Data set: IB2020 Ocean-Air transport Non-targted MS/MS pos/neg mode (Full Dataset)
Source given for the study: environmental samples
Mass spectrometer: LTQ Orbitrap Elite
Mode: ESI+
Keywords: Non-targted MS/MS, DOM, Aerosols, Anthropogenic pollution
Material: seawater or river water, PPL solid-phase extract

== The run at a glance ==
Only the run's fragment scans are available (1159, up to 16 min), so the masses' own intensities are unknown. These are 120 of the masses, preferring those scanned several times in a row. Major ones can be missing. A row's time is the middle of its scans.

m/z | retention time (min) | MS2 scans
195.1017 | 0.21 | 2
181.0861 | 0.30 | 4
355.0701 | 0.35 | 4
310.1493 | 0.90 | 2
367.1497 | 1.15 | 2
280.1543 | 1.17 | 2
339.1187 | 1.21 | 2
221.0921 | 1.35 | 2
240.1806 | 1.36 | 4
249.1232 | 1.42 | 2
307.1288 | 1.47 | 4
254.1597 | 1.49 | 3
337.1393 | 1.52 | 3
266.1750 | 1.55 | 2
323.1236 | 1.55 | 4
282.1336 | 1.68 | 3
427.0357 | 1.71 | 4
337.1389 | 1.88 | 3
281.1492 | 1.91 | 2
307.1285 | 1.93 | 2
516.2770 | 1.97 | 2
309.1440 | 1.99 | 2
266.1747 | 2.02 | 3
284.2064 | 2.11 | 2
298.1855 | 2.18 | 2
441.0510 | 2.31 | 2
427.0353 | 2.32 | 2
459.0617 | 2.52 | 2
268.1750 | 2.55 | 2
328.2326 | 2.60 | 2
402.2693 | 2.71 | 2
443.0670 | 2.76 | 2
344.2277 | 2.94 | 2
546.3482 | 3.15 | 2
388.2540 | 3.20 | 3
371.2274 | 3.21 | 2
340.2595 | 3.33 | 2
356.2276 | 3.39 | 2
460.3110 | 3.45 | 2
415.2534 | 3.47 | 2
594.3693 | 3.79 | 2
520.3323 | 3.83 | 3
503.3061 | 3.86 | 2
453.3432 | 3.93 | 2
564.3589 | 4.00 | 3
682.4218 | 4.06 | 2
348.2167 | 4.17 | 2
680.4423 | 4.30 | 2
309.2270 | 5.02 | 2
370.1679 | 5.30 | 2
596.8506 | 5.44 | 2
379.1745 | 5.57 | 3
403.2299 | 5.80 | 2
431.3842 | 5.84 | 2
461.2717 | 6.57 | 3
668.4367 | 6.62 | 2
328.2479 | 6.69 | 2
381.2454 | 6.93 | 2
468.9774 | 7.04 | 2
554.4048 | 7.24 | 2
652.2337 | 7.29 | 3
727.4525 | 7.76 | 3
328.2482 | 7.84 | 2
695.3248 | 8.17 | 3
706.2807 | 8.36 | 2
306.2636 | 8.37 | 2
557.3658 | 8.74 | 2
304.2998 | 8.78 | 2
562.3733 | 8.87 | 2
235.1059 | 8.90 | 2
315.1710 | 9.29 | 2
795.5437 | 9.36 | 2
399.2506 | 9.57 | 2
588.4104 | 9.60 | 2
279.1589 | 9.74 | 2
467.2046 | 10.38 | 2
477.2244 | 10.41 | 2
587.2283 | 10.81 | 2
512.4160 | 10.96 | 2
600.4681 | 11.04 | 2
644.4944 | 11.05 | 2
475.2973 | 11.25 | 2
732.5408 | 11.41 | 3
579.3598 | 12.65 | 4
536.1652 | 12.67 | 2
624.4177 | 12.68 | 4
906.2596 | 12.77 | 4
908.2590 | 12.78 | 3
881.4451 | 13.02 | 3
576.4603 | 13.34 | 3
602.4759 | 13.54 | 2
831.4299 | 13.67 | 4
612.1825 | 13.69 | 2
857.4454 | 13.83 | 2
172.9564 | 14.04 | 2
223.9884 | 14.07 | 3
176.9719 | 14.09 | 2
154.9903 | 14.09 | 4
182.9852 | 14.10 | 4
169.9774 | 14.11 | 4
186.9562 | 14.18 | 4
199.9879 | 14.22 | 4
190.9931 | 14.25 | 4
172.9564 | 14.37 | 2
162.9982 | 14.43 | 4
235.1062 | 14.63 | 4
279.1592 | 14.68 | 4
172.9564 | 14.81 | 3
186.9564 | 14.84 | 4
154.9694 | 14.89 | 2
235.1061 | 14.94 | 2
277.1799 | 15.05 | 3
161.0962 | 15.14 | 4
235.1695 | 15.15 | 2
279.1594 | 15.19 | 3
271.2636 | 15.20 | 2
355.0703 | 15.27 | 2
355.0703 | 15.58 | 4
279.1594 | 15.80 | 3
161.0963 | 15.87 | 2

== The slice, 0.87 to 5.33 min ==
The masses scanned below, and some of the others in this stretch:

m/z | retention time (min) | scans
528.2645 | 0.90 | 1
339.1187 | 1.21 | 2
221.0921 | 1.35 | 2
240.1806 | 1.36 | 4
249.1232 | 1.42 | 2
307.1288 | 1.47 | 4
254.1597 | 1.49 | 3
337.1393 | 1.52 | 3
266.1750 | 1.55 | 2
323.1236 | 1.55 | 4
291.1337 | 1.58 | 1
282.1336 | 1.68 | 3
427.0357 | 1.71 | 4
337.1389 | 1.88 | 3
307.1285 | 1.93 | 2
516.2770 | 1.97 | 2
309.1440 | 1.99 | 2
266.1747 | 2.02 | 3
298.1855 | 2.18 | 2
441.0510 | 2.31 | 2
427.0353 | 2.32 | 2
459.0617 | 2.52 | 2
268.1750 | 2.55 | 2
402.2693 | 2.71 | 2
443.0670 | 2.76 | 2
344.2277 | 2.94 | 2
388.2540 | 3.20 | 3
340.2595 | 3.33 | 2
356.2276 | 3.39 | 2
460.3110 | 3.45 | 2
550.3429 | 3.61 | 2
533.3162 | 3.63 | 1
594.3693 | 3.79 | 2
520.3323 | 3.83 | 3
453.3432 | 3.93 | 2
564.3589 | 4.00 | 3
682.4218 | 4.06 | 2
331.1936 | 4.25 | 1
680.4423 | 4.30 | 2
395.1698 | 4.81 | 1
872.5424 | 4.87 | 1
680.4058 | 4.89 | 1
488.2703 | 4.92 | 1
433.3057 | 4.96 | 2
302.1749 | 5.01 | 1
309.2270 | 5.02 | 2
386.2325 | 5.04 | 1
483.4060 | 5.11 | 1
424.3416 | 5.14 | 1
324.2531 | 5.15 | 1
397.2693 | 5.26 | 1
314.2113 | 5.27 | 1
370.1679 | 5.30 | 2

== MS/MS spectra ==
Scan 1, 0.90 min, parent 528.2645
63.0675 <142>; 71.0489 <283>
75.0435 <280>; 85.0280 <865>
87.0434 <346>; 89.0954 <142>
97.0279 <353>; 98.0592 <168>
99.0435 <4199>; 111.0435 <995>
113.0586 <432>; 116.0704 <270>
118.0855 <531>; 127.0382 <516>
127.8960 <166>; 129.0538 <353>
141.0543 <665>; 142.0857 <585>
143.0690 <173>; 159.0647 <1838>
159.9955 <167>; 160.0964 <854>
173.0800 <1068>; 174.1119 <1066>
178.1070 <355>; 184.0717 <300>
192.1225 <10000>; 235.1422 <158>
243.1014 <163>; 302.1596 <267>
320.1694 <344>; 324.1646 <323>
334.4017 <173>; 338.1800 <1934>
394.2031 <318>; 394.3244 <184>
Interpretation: Likely formula C22H41NO13 ([M+H]+, ion C22H42NO13+). Class: Organooxygen compounds.
Fragment ions:
- 338.1800 C14H28NO8+
- 192.1225 C8H18NO4+
- 174.1119 C8H16NO3+
- 173.0800 C8H13O4+
- 160.0964 C7H14NO3+
- 159.0647 C7H11O4+
- 142.0857 C7H12NO2+
- 141.0543 C7H9O3+
- 127.0382 C6H7O3+
- 118.0855 C5H12NO2+
- 113.0586 C6H9O2+
- 111.0435 C6H7O2+
- 99.0435 C5H7O2+
- 85.0280 C4H5O2+

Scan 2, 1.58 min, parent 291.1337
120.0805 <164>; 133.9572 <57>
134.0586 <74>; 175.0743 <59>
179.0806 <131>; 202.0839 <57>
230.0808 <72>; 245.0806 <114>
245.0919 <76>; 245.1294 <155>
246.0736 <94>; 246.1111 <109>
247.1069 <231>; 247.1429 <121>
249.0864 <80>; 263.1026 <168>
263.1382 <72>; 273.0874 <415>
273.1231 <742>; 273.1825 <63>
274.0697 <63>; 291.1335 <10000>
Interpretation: Composition C15H19N2O4+; not identified further.
Fragment ions:
- 291.1335 C15H19N2O4+ precursor
- 273.1231 C15H17N2O3+
- 263.1382 C14H19N2O3+
- 263.1026 C13H15N2O4+
- 249.0864 C12H13N2O4+
- 247.1429 C14H19N2O2+
- 247.1069 C13H15N2O3+
- 246.1111 C14H16NO3+
- 245.0919 C13H13N2O3+
- 245.0806 C14H13O4+
- 230.0808 C13H12NO3+
- 179.0806 C9H11N2O2+
- 175.0743 C11H11O2+
- 134.0586 C8H8NO+
- 120.0805 C8H10N+
Candidates for C15H18N2O4 [M+H]+, with the chance of each:
- COc1ccc(-c2noc(C(=O)N(C)C)c2C(C)O)cc1, p=0.13
- something else, p=0.87

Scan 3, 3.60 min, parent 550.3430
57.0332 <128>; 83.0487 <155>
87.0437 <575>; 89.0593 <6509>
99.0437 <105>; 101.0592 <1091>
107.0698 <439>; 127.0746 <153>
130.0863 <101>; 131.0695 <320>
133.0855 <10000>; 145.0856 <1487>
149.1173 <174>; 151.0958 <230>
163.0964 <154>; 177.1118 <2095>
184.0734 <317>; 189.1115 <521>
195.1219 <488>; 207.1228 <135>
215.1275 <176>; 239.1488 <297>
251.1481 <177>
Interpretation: Tentatively OCCOCCOCCOCC(COCCOCCO)(COCCOCCO)COCCOCCO or a related isomer (C23H48O13, [M+NH4]+).
Fragment ions:
- 195.1219 C8H19O5+
- 189.1115 C9H17O4+
- 177.1118 C8H17O4+
- 145.0856 C7H13O3+
- 133.0855 C6H13O3+
- 107.0698 C4H11O3+
- 101.0592 C5H9O2+
- 89.0593 C4H9O2+
- 87.0437 C4H7O2+

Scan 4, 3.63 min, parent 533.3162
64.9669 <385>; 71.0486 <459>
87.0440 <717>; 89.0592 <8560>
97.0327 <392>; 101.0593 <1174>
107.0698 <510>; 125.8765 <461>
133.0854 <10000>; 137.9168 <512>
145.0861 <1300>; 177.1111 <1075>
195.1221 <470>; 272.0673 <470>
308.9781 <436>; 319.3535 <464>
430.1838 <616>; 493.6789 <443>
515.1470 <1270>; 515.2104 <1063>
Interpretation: Comes out with scan 3, and the two masses fit one molecule, C23H48O13, as [M+NH4]+ there and [M+H]+ here. So this ion is probably C23H49O13+.
Fragment ions:
- 195.1221 C8H19O5+
- 177.1111 C8H17O4+
- 145.0861 C7H13O3+
- 133.0854 C6H13O3+
- 107.0698 C4H11O3+
- 101.0593 C5H9O2+
- 89.0592 C4H9O2+
- 87.0440 C4H7O2+
- 71.0486 C4H7O+

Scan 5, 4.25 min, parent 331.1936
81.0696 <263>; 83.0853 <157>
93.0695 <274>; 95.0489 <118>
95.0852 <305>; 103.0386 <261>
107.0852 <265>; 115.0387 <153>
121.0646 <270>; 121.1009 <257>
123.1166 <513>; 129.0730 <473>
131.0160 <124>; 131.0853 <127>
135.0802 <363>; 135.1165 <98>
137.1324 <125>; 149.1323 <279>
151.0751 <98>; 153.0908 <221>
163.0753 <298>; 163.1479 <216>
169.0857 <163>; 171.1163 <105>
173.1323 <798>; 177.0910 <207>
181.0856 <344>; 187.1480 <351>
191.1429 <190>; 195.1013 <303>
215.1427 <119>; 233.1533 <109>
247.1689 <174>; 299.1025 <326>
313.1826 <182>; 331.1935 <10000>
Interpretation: C17H31O4S+ fits the precursor's mass; [M+H]+ of C17H30O4S. Structure not assigned.
Fragment ions:
- 331.1935 C17H31O4S+ precursor
- 313.1826 C17H29O3S+
- 247.1689 C16H23O2+
- 233.1533 C15H21O2+
- 215.1427 C15H19O+
- 195.1013 C11H15O3+
- 191.1429 C13H19O+
- 187.1480 C14H19+
- 181.0856 C10H13O3+
- 177.0910 C11H13O2+
- 173.1323 C13H17+
- 171.1163 C13H15+
- 169.0857 C9H13O3+
- 163.1479 C12H19+
- 163.0753 C10H11O2+
- 153.0908 C9H13O2+
- 151.0751 C9H11O2+
- 149.1323 C11H17+
- 137.1324 C10H17+
- 135.1165 C10H15+
- 135.0802 C9H11O+
- 131.0853 C10H11+
- 131.0160 C5H7O2S+
- 129.0730 C7H13S+
- 123.1166 C9H15+
- 121.1009 C9H13+
- 121.0646 C8H9O+
- 115.0387 C5H7O3+
- 107.0852 C8H11+
- 103.0386 C4H7O3+
- 95.0852 C7H11+
- 95.0489 C6H7O+
- 93.0695 C7H9+
- 83.0853 C6H11+
- 81.0696 C6H9+

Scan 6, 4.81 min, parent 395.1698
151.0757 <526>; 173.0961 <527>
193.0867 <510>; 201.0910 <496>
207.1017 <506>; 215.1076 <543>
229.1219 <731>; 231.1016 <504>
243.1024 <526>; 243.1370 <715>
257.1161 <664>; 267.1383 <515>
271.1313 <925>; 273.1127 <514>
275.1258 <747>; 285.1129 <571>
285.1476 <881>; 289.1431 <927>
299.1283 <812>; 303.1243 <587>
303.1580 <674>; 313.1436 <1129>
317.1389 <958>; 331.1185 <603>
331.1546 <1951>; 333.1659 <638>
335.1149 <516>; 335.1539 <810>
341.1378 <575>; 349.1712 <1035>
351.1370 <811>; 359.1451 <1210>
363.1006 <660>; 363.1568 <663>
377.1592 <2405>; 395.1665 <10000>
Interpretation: Likely formula C20H26O8 ([M+H]+, ion C20H27O8+).

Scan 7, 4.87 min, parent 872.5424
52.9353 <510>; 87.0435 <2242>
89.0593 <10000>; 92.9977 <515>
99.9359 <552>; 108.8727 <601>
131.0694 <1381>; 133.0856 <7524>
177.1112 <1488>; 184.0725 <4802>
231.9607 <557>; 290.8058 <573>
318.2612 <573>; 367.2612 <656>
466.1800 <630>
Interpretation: Fragments with one fitting formula: 133.0856 C6H13O3+, 131.0694 C6H11O3+, 89.0593 C4H9O2+, 87.0435 C4H7O2+. Commonly read as 133.0856 (polyethylene glycol unit), 89.0593 (polyethylene glycol unit), though other structures fit.

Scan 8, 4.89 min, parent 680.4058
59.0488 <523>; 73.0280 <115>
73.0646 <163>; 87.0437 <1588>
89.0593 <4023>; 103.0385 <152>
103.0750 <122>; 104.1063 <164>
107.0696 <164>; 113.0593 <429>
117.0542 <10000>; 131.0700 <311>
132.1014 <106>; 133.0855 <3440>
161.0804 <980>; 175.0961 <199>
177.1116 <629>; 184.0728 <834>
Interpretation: [M+NH4]+ of C29H58O16; best candidate, uncertain: COC(=O)COCCOCCOCCOCCOCCOCCOCCOCCOCCOCCOCCOCCOCCO. Class: Carboxylic acids and derivatives.
Fragment ions:
- 177.1116 C8H17O4+
- 161.0804 C7H13O4+
- 133.0855 C6H13O3+
- 117.0542 C5H9O3+
- 113.0593 C6H9O2+
- 89.0593 C4H9O2+
- 87.0437 C4H7O2+
- 59.0488 C3H7O+
Candidates for C29H58O16 [M+NH4]+, with the chance of each:
- COC(=O)COCCOCCOCCOCCOCCOCCOCCOCCOCCOCCOCCOCCOCCO, p=0.68
- O=C(O)CCOCCOCCOCCOCCOCCOCCOCCOCCOCCOCCOCCOCCOCCO, p=0.03
- something else, p=0.29

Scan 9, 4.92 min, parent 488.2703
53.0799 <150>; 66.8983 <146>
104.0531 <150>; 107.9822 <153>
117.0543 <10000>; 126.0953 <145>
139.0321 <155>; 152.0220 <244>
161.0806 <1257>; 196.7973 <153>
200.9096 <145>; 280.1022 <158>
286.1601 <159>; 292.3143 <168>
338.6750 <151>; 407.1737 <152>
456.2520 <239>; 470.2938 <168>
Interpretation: Best ion formula, uncertain: C20H42NO12+.
Fragment ions:
- 161.0806 C7H13O4+
- 117.0543 C5H9O3+
Candidates for C20H38O12 [M+NH4]+, with the chance of each:
- O=C(O)CCOCCOCCOCCOCCOCCOCCOCCOCCC(=O)O, p=0.43
- something else, p=0.57

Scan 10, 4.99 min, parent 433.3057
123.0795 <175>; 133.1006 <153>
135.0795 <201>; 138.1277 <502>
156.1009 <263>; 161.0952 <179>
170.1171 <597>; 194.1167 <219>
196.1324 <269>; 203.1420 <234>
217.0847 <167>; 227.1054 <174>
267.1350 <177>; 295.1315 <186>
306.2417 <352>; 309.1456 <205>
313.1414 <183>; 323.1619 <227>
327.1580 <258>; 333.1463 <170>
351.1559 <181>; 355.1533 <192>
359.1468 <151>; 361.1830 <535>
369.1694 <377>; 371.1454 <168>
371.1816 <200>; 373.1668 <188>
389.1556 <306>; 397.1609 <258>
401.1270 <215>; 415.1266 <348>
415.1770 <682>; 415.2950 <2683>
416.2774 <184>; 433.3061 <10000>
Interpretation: Best ion formula, uncertain: C25H41N2O4+. A better scan would help confirm this.
Fragment ions:
- 433.3061 C25H41N2O4+ precursor
- 416.2774 C25H38NO4+
- 415.2950 C25H39N2O3+
- 306.2417 C19H32NO2+
- 227.1054 C15H15O2+
- 217.0847 C13H13O3+
- 203.1420 C14H19O+
- 196.1324 C11H18NO2+
- 194.1167 C11H16NO2+
- 170.1171 C9H16NO2+
- 161.0952 C11H13O+
- 156.1009 C8H14NO2+
- 138.1277 C9H16N+
- 135.0795 C9H11O+
- 133.1006 C10H13+
- 123.0795 C8H11O+

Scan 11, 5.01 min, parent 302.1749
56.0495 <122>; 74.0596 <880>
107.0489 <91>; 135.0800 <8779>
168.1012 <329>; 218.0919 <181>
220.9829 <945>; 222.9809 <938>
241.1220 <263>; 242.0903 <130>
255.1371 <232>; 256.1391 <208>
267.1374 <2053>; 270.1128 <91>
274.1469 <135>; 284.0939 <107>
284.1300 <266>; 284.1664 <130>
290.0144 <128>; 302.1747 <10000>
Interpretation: Likely 4-[2-[4-(3-amino-2-hydroxypropoxy)phenyl]propan-2-yl]phenol, CC(C)(c1ccc(O)cc1)c1ccc(OCC(O)CN)cc1 (C18H23NO3, [M+H]+). Class: Benzene and substituted derivatives.
Fragment ions:
- 302.1747 C18H24NO3+ precursor
- 267.1374 C18H19O2+
- 135.0800 C9H11O+ from *C(C)(C)c1ccc(O)cc1
- 74.0596 C3H8NO+
Candidates for C18H23NO3 [M+H]+, with the chance of each:
- 4-[2-[4-(3-amino-2-hydroxypropoxy)phenyl]propan-2-yl]phenol, CC(C)(c1ccc(O)cc1)c1ccc(OCC(O)CN)cc1, p=0.74
- something else, p=0.26

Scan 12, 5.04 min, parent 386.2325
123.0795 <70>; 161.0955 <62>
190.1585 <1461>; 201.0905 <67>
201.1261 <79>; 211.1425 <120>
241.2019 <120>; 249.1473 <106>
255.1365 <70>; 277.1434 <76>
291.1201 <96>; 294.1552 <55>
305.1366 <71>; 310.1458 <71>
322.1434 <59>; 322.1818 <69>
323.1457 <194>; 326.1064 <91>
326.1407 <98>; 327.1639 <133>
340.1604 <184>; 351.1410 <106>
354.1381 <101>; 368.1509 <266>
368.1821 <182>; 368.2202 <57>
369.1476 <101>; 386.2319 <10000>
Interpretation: Best ion formula, uncertain: C23H32NO4+.
Fragment ions:
- 386.2319 C23H32NO4+ precursor
- 255.1365 C17H19O2+
- 249.1473 C15H21O3+
- 201.1261 C14H17O+
- 201.0905 C13H13O2+
- 190.1585 C13H20N+
- 161.0955 C11H13O+
- 123.0795 C8H11O+

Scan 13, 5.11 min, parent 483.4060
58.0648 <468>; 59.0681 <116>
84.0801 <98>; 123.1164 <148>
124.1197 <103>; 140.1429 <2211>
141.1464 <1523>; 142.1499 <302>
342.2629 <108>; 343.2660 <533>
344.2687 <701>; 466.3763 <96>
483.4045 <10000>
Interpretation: Best ion formula, uncertain: C28H53N2O4+. What was isolated is the M+2 isotope of that ion.

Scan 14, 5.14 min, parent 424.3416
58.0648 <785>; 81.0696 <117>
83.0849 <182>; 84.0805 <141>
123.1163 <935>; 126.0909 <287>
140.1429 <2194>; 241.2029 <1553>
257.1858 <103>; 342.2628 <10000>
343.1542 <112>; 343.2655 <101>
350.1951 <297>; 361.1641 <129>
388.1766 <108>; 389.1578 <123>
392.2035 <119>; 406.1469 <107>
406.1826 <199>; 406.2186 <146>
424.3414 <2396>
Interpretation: Composition C25H46NO4+; not identified further. Class: Fatty Acyls.
Fragment ions:
- 424.3414 C25H46NO4+ precursor
- 342.2628 C19H36NO4+
- 140.1429 C9H18N+
- 123.1163 C9H15+
- 58.0648 C3H8N+

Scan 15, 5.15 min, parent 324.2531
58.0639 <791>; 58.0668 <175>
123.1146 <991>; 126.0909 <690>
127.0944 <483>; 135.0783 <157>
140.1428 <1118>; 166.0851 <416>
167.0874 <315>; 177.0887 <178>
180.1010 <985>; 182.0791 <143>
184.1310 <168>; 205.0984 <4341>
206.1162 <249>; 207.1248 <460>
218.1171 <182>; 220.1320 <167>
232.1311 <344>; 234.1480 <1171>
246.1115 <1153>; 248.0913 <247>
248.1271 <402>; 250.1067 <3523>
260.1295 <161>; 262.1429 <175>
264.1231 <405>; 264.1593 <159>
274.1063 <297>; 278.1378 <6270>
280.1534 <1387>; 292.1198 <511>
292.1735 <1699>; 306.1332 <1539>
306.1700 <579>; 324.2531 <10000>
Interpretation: Composition C19H34NO3+; not identified further. A better scan would help confirm this.

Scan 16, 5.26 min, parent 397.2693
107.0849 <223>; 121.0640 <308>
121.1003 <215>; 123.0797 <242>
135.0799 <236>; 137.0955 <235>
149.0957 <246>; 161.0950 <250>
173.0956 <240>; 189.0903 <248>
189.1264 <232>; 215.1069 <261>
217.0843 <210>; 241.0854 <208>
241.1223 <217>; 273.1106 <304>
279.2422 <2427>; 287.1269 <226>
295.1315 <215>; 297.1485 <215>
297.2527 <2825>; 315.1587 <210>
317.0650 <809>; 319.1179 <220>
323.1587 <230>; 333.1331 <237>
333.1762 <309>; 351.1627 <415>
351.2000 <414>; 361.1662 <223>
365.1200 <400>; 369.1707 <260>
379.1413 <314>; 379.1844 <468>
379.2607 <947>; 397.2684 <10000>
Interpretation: Best ion formula, uncertain: C21H37N2O5+. A better scan would help confirm this.
Fragment ions:
- 397.2684 C21H37N2O5+ precursor
- 297.2527 C17H33N2O2+
- 279.2422 C17H31N2O+
- 217.0843 C13H13O3+
- 189.1264 C13H17O+
- 189.0903 C12H13O2+
- 173.0956 C12H13O+
- 161.0950 C11H13O+
- 149.0957 C10H13O+
- 137.0955 C9H13O+
- 135.0799 C9H11O+
- 123.0797 C8H11O+
- 121.1003 C9H13+
- 121.0640 C8H9O+
- 107.0849 C8H11+

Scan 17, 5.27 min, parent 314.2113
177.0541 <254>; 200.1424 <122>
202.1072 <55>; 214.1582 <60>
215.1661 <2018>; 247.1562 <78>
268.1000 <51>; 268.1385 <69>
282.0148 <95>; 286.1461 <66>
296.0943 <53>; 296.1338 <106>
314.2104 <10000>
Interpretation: Best ion formula, uncertain: C20H28NO2+.
Fragment ions:
- 314.2104 C20H28NO2+ precursor
- 215.1661 C15H21N+•
- 200.1424 C14H18N+

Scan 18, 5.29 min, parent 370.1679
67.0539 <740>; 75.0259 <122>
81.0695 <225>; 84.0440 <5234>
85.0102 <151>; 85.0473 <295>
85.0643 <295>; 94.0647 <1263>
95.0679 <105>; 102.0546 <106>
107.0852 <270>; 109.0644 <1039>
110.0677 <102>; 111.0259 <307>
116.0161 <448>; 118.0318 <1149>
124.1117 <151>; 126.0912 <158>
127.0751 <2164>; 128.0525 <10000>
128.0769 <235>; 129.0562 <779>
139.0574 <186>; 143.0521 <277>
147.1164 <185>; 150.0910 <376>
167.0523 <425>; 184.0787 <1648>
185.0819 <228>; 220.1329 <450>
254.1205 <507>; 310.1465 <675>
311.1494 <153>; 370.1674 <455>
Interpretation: Likely formula C18H27NO5S ([M+H]+, ion C18H28NO5S+).
Fragment ions:
- 370.1674 C18H28NO5S+ precursor
- 310.1465 C16H24NO3S+
- 254.1205 C13H20NO2S+
- 220.1329 C13H18NO2+
- 184.0787 C9H14NOS+
- 167.0523 C9H11OS+
- 128.0525 C6H10NS+
- 127.0751 C7H11O2+
- 118.0318 C4H8NOS+
- 116.0161 C4H6NOS+
- 109.0644 C7H9O+
- 94.0647 C6H8N+
- 84.0440 C4H6NO+
- 67.0539 C5H7+

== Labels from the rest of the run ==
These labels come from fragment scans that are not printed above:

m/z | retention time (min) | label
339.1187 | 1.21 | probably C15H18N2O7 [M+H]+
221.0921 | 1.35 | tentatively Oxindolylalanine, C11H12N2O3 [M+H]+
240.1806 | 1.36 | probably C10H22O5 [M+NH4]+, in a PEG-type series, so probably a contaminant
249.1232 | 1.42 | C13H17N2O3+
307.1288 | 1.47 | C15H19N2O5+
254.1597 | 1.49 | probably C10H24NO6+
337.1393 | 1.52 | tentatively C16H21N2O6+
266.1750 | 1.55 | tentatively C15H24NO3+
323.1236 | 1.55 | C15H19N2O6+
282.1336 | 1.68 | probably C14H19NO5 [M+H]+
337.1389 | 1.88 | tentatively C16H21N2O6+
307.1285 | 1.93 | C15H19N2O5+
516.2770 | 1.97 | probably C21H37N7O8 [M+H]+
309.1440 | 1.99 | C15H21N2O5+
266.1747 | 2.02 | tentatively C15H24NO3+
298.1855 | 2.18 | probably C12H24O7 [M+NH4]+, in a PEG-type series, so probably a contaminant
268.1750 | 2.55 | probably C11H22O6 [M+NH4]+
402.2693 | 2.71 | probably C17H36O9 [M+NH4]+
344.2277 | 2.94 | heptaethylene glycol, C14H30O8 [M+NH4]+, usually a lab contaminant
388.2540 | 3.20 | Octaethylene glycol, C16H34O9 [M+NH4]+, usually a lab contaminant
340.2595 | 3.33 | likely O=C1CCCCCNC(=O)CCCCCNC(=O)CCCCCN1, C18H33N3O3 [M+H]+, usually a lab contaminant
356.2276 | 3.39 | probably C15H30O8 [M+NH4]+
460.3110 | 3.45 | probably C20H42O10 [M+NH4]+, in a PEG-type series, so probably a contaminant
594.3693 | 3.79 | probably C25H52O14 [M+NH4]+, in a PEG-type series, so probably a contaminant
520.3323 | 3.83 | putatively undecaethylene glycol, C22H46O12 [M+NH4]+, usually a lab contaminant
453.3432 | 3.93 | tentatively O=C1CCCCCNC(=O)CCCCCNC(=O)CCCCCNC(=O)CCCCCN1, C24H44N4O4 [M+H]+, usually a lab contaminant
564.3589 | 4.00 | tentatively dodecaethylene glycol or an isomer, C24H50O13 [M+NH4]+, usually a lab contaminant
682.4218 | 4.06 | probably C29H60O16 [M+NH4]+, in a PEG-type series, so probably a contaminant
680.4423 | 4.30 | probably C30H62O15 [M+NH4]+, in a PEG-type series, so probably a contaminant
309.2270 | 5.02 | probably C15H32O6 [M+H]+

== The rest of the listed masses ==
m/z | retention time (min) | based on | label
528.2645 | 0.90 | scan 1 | probably C22H41NO13 [M+H]+
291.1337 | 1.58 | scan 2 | C15H19N2O4+
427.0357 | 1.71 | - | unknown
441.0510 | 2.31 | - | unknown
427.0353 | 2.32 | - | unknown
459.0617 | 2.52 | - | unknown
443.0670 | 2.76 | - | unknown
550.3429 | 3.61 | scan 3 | tentatively OCCOCCOCCOCC(COCCOCCO)(COCCOCCO)COCCOCCO or an isomer, C23H48O13 [M+NH4]+, usually a lab contaminant
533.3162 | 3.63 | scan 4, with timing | probably [M+H]+ of the molecule that gives 550.3429 (tentatively OCCOCCOCCOCC(COCCOCCO)(COCCOCCO)COCCOCCO or an isomer), usually a lab contaminant
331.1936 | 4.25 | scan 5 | probably C17H30O4S [M+H]+
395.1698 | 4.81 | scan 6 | probably C20H26O8 [M+H]+
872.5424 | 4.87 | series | probably an ethoxylated polymer, in a series with steps of C2H4O
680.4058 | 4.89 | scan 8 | tentatively COC(=O)COCCOCCOCCOCCOCCOCCOCCOCCOCCOCCOCCOCCOCCO, C29H58O16 [M+NH4]+, usually a lab contaminant
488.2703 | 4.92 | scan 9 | tentatively C20H42NO12+
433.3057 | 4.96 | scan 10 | tentatively C25H41N2O4+
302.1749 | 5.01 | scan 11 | likely 4-[2-[4-(3-amino-2-hydroxypropoxy)phenyl]propan-2-yl]phenol, C18H23NO3 [M+H]+, usually a lab contaminant
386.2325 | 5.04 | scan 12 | tentatively C23H32NO4+
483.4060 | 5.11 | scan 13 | perhaps an isotope peak of C28H53N2O4+
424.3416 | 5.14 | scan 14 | C25H46NO4+
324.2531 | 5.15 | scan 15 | probably C19H34NO3+
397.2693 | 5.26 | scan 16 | tentatively C21H37N2O5+
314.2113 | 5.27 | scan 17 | tentatively C20H28NO2+
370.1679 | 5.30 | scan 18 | probably C18H27NO5S [M+H]+

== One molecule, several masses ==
- At 3.61 min, 2 masses probably come from one molecule, tentatively OCCOCCOCCOCC(COCCOCCO)(COCCOCCO)COCCOCCO or an isomer (C23H48O13), usually a lab contaminant: 550.3429 [M+NH4]+ and 533.3162 [M+H]+.